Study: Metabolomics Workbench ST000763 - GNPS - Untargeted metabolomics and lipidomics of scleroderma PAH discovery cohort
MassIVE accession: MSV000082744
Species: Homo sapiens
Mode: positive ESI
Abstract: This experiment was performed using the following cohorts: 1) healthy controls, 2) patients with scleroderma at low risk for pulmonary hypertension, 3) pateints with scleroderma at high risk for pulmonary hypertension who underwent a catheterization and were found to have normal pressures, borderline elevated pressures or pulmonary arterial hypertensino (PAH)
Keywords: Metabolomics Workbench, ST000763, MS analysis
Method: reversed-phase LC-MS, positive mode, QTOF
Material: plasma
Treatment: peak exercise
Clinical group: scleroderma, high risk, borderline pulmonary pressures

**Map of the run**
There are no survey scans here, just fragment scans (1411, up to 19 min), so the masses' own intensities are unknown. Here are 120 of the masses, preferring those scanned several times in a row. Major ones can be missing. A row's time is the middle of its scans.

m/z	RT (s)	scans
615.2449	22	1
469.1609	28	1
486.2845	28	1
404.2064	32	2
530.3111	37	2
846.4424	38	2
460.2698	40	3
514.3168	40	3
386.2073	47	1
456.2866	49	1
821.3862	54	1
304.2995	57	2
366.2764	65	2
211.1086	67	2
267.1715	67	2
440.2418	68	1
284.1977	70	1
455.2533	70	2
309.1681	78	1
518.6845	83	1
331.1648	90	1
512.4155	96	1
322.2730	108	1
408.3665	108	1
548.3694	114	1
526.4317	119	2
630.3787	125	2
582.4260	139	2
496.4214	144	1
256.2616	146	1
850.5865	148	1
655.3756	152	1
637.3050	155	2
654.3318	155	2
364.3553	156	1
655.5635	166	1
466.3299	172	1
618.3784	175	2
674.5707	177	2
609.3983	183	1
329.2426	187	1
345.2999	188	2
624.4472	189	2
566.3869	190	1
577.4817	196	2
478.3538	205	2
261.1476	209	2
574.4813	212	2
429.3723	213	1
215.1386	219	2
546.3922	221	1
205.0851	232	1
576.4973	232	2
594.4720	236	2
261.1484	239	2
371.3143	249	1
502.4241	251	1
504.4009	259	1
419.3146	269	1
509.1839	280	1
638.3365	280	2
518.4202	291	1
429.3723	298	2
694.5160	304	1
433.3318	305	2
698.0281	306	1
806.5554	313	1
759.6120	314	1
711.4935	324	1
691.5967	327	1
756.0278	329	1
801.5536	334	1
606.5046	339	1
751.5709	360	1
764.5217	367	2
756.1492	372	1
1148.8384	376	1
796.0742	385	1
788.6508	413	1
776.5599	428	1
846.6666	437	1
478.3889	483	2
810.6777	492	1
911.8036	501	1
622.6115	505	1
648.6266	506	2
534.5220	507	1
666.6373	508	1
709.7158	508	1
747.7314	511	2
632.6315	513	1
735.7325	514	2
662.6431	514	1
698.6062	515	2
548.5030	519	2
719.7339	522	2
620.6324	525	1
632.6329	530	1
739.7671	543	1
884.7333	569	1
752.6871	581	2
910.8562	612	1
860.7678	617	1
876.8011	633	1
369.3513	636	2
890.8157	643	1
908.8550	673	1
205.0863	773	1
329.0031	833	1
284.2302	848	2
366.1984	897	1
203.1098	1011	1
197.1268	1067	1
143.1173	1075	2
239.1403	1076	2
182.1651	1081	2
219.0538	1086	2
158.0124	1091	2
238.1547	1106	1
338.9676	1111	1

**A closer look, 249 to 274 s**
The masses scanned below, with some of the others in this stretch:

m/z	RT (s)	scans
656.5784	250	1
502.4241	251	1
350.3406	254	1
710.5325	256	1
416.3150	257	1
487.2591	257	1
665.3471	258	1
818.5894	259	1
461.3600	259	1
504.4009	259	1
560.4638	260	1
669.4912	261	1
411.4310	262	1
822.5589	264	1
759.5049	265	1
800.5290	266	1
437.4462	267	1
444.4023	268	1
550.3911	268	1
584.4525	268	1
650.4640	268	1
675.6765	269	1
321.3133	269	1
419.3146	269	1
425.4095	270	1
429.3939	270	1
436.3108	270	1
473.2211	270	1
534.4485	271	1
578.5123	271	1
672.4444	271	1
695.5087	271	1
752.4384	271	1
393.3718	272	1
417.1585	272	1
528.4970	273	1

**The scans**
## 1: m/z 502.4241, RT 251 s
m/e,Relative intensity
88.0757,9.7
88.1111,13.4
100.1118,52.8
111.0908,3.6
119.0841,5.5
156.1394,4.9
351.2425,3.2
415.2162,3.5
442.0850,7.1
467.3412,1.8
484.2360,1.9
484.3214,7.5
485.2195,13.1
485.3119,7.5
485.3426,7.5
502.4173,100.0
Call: Small ions: 156.1394 C9H18NO+, 100.1118 C6H14N+, 88.1111 C5H14N+, 88.0757 C4H10NO+. Candidate ion formulas, none certain: C32H56NO3+, score 0.35.

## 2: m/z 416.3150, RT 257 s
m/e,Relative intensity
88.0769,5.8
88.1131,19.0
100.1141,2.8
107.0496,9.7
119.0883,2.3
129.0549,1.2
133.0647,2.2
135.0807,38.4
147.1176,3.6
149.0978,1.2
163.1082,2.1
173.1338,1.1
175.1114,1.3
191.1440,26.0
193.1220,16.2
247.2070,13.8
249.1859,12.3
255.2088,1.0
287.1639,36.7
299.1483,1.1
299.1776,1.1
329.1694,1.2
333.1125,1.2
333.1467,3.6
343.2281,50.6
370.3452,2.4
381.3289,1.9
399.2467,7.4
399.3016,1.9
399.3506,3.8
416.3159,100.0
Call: Composition C26H42NO3+; not identified further. Estimated probability 0.93. Class: Benzene and substituted derivatives.
Fragment ions:
- 416.3159 C26H42NO3+ (precursor)
- 343.2281 C22H31O3+
- 287.1639 C18H23O3+
- 249.1859 C16H25O2+
- 247.2070 C17H27O+
- 193.1220 C12H17O2+
- 191.1440 C13H19O+
- 147.1176 C11H15+
- 135.0807 C9H11O+
- 133.0647 C9H9O+
- 107.0496 C7H7O+

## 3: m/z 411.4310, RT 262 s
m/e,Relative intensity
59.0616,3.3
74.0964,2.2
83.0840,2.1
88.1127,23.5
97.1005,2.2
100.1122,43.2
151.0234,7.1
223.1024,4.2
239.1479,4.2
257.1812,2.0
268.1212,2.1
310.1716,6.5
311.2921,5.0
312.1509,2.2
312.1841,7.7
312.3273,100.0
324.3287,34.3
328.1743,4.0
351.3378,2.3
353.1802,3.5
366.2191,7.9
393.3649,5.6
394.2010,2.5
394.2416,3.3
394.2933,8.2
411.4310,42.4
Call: Composition C26H55N2O+; not identified further. Estimated probability 0.94.
Fragment ions:
- 411.4310 C26H55N2O+ (precursor)
- 324.3287 C21H42NO+
- 312.3273 C20H42NO+
- 100.1122 C6H14N+
- 88.1127 C5H14N+

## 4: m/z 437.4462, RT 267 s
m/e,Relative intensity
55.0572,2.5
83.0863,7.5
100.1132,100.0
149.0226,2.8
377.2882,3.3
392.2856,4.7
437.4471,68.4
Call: Ion C28H57N2O+, likely [M+H]+ of C28H56N2O; structure open. Estimated probability 0.96.
Fragment ions:
- 437.4471 C28H57N2O+ (precursor)
- 100.1132 C6H14N+
- 83.0863 C6H11+

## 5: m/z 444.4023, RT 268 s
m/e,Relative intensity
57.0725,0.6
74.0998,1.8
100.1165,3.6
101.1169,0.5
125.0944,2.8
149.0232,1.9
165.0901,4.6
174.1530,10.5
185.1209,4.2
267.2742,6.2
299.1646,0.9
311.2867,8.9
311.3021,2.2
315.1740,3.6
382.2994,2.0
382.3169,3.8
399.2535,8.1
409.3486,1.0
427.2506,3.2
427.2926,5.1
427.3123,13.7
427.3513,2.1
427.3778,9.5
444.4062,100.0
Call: Ion formula probably C26H54NO4+. A better scan would help confirm this.

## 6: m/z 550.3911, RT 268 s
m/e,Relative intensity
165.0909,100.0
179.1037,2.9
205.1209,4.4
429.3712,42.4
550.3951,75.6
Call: Ion formula probably C32H56NO4S+. Estimated probability 0.58.
Fragment ions:
- 550.3951 C32H56NO4S+ (precursor)
- 429.3712 C29H49O2+
- 205.1209 C13H17O2+
- 165.0909 C10H13O2+

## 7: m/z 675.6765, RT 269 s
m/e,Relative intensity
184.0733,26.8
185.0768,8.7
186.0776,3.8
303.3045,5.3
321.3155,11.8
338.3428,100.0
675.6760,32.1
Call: Likely the lipid FA 22:1 amide (C22H43NO, [2M+H]+). This ion alone may not settle the call. Estimated probability 0.72.
Fragment ions:
- 675.6760 C44H87N2O2+ (precursor)
- 338.3428 C22H44NO+
- 321.3155 C22H41O+
- 303.3045 C22H39+

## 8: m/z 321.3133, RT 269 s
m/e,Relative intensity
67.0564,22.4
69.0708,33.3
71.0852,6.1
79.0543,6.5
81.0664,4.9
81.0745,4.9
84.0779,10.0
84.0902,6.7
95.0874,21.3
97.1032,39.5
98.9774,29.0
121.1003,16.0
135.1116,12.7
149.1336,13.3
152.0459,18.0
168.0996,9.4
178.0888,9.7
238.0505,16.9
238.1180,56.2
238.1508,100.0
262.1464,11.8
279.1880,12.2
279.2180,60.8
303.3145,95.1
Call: Elutes with scan 7, and the two masses fit one molecule, C22H43NO, as [2M+H]+ there and [M+H-NH3]+ here. From this scan alone: Small ions: 79.0543 C6H7+, 71.0852 C5H11+, 69.0708 C5H9+.

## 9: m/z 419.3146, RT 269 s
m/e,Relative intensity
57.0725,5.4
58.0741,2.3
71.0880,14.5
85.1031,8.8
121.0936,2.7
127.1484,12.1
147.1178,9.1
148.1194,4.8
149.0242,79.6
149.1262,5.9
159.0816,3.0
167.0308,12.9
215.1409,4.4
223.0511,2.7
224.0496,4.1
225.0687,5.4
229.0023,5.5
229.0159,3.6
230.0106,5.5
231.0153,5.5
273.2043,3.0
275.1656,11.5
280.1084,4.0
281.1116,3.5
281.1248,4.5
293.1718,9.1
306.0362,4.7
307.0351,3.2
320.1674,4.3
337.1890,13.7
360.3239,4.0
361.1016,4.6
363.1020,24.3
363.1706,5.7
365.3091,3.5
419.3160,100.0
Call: Ion C26H43O4+, likely [M+H]+ of C26H42O4; structure open. Estimated probability 0.74. Class: Benzene and substituted derivatives.
Candidates for C26H42O4 [M+H]+, with the chance of each:
- Diisononyl phthalate, CC(C)CCCCCCOC(=O)c1ccccc1C(=O)OCCCCCCC(C)C: 7%
- Di(2,6-dimethyl-4-heptyl) phthalate, CC(C)CC(CC(C)C)OC(=O)c1ccccc1C(=O)OC(CC(C)C)CC(C)C: 4%
- bis(4,5-dimethylheptyl) benzene-1,2-dicarboxylate, CCC(C)C(C)CCCOC(=O)c1ccccc1C(=O)OCCCC(C)C(C)CC: 4%
- bis(4,5,5-trimethylhexyl) benzene-1,2-dicarboxylate, CC(CCCOC(=O)c1ccccc1C(=O)OCCCC(C)C(C)(C)C)C(C)(C)C: 3%
- none of these: 82%
Fragment ions:
- 419.3160 C26H43O4+ (precursor)
- 275.1656 C17H23O3+
- 149.0242 C8H5O3+
- 147.1178 C11H15+
- 127.1484 C9H19+

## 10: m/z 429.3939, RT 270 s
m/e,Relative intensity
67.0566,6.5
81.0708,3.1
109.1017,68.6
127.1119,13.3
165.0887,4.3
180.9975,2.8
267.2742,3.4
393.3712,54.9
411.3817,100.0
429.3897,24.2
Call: Ion C26H53O4+, likely [M+H]+ of C26H52O4; structure open. Estimated probability 1.00. Class: Fatty Acyls.
Fragment ions:
- 429.3897 C26H53O4+ (precursor)
- 411.3817 C26H51O3+
- 393.3712 C26H49O2+
- 127.1119 C8H15O+
- 109.1017 C8H13+

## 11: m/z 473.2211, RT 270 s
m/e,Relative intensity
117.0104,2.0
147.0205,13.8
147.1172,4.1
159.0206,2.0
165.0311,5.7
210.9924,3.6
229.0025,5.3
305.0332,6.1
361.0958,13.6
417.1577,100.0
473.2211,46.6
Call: Losses from the precursor: C4H8 to 417.1577. Candidate ion formulas, none certain: C23H39O6P2+, score 0.26.

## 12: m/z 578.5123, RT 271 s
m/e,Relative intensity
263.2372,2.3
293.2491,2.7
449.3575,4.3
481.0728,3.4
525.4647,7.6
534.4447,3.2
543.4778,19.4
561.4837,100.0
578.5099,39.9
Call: Ion C36H68NO4+, likely [M+NH4]+ of C36H64O4; structure open. Estimated probability 0.85. Class: Fatty Acyls.
Fragment ions:
- 578.5099 C36H68NO4+ (precursor)
- 561.4837 C36H65O4+
- 543.4778 C36H63O3+
- 525.4647 C36H61O2+

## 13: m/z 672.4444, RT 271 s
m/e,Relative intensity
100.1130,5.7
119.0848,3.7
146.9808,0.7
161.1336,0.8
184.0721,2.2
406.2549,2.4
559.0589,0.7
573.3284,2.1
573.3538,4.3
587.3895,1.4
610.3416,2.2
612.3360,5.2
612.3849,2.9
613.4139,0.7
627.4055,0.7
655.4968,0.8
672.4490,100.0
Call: Small ions: 161.1336 C12H17+, 100.1130 C6H14N+.

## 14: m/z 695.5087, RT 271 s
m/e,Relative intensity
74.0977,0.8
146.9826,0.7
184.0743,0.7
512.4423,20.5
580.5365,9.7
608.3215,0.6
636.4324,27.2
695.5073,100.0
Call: [M+Na]+ of SM 32:2;O2, C37H73N2O6P. Estimated probability 0.96.
Fragment ions:
- 695.5073 C37H73N2NaO6P+ (precursor)
- 636.4324 C34H64NNaO6P+

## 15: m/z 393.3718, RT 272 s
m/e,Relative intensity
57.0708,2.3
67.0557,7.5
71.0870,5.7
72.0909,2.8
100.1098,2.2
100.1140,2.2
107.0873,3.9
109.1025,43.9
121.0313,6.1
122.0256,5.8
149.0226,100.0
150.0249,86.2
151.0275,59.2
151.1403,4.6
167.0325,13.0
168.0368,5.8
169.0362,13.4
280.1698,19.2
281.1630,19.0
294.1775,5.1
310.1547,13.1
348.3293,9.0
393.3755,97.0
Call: Ion formula probably C26H49O2+. This ion alone may not settle the call. Much of the strong signal is not assigned to this ion.

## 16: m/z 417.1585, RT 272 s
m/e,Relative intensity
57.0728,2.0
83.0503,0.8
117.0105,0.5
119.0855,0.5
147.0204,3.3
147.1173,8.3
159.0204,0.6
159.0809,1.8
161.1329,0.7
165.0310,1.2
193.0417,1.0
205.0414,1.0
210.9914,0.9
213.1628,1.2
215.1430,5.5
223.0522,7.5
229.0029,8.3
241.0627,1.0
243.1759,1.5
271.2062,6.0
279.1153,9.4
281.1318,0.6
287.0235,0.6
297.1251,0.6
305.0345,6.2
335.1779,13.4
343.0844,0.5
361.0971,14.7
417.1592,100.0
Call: [M+H]+ of C19H30O6P2; best candidate, uncertain: CC(C)(C)c1ccc(OP2OCC3(COP(O)OC3)CO2)c(C(C)(C)C)c1. Estimated probability 0.53.
Candidates for C19H30O6P2 [M+H]+, with the chance of each:
- CC(C)(C)c1ccc(OP2OCC3(COP(O)OC3)CO2)c(C(C)(C)C)c1: 53%
- none of these: 47%
Fragment ions:
- 417.1592 C19H31O6P2+ (precursor)
- 361.0971 C15H23O6P2+
- 335.1779 C19H28O3P+
- 305.0345 C11H15O6P2+
- 287.0235 C11H13O5P2+
- 279.1153 C15H20O3P+
- 243.1759 C17H23O+
- 229.0029 C5H11O6P2+
- 223.0522 C11H12O3P+
- 215.1430 C15H19O+
- 213.1628 C16H21+
- 210.9914 C5H9O5P2+
- 161.1329 C12H17+
- 159.0809 C11H11O+
- 147.1173 C11H15+
- 147.0204 C5H8O3P+
- 83.0503 C5H7O+

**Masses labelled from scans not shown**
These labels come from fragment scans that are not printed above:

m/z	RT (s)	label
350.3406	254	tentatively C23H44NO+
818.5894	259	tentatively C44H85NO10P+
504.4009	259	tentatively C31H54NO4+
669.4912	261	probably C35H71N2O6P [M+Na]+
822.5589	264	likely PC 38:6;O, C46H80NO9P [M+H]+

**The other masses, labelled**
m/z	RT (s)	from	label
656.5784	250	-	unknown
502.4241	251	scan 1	unknown
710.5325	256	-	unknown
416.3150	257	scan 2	C26H42NO3+
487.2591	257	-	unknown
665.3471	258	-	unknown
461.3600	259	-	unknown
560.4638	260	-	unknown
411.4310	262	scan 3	C26H55N2O+
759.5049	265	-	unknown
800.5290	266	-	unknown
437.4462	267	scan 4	probably C28H56N2O [M+H]+
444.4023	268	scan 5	tentatively C26H54NO4+
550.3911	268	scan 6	tentatively C32H56NO4S+
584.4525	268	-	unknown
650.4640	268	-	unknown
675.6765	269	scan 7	likely FA 22:1 amide, C22H43NO [2M+H]+, usually a lab contaminant
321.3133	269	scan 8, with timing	probably [M+H-NH3]+ of the molecule that gives 675.6765 (likely FA 22:1 amide), usually a lab contaminant
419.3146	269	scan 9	probably C26H42O4 [M+H]+
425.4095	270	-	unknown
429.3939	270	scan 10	probably C26H52O4 [M+H]+
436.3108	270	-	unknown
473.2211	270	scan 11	unknown
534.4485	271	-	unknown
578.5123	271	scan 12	probably C36H64O4 [M+NH4]+
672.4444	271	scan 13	unknown
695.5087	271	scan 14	SM 32:2;O2, C37H73N2O6P [M+Na]+
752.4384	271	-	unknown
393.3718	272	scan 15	tentatively C26H49O2+ (the spectrum may be mixed)
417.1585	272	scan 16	tentatively CC(C)(C)c1ccc(OP2OCC3(COP(O)OC3)CO2)c(C(C)(C)C)c1, C19H30O6P2 [M+H]+, usually a lab contaminant
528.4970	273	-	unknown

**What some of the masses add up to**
- At 269 s, 2 masses probably come from one molecule, likely FA 22:1 amide (C22H43NO), usually a lab contaminant: 675.6765 [2M+H]+ and 321.3133 [M+H-NH3]+.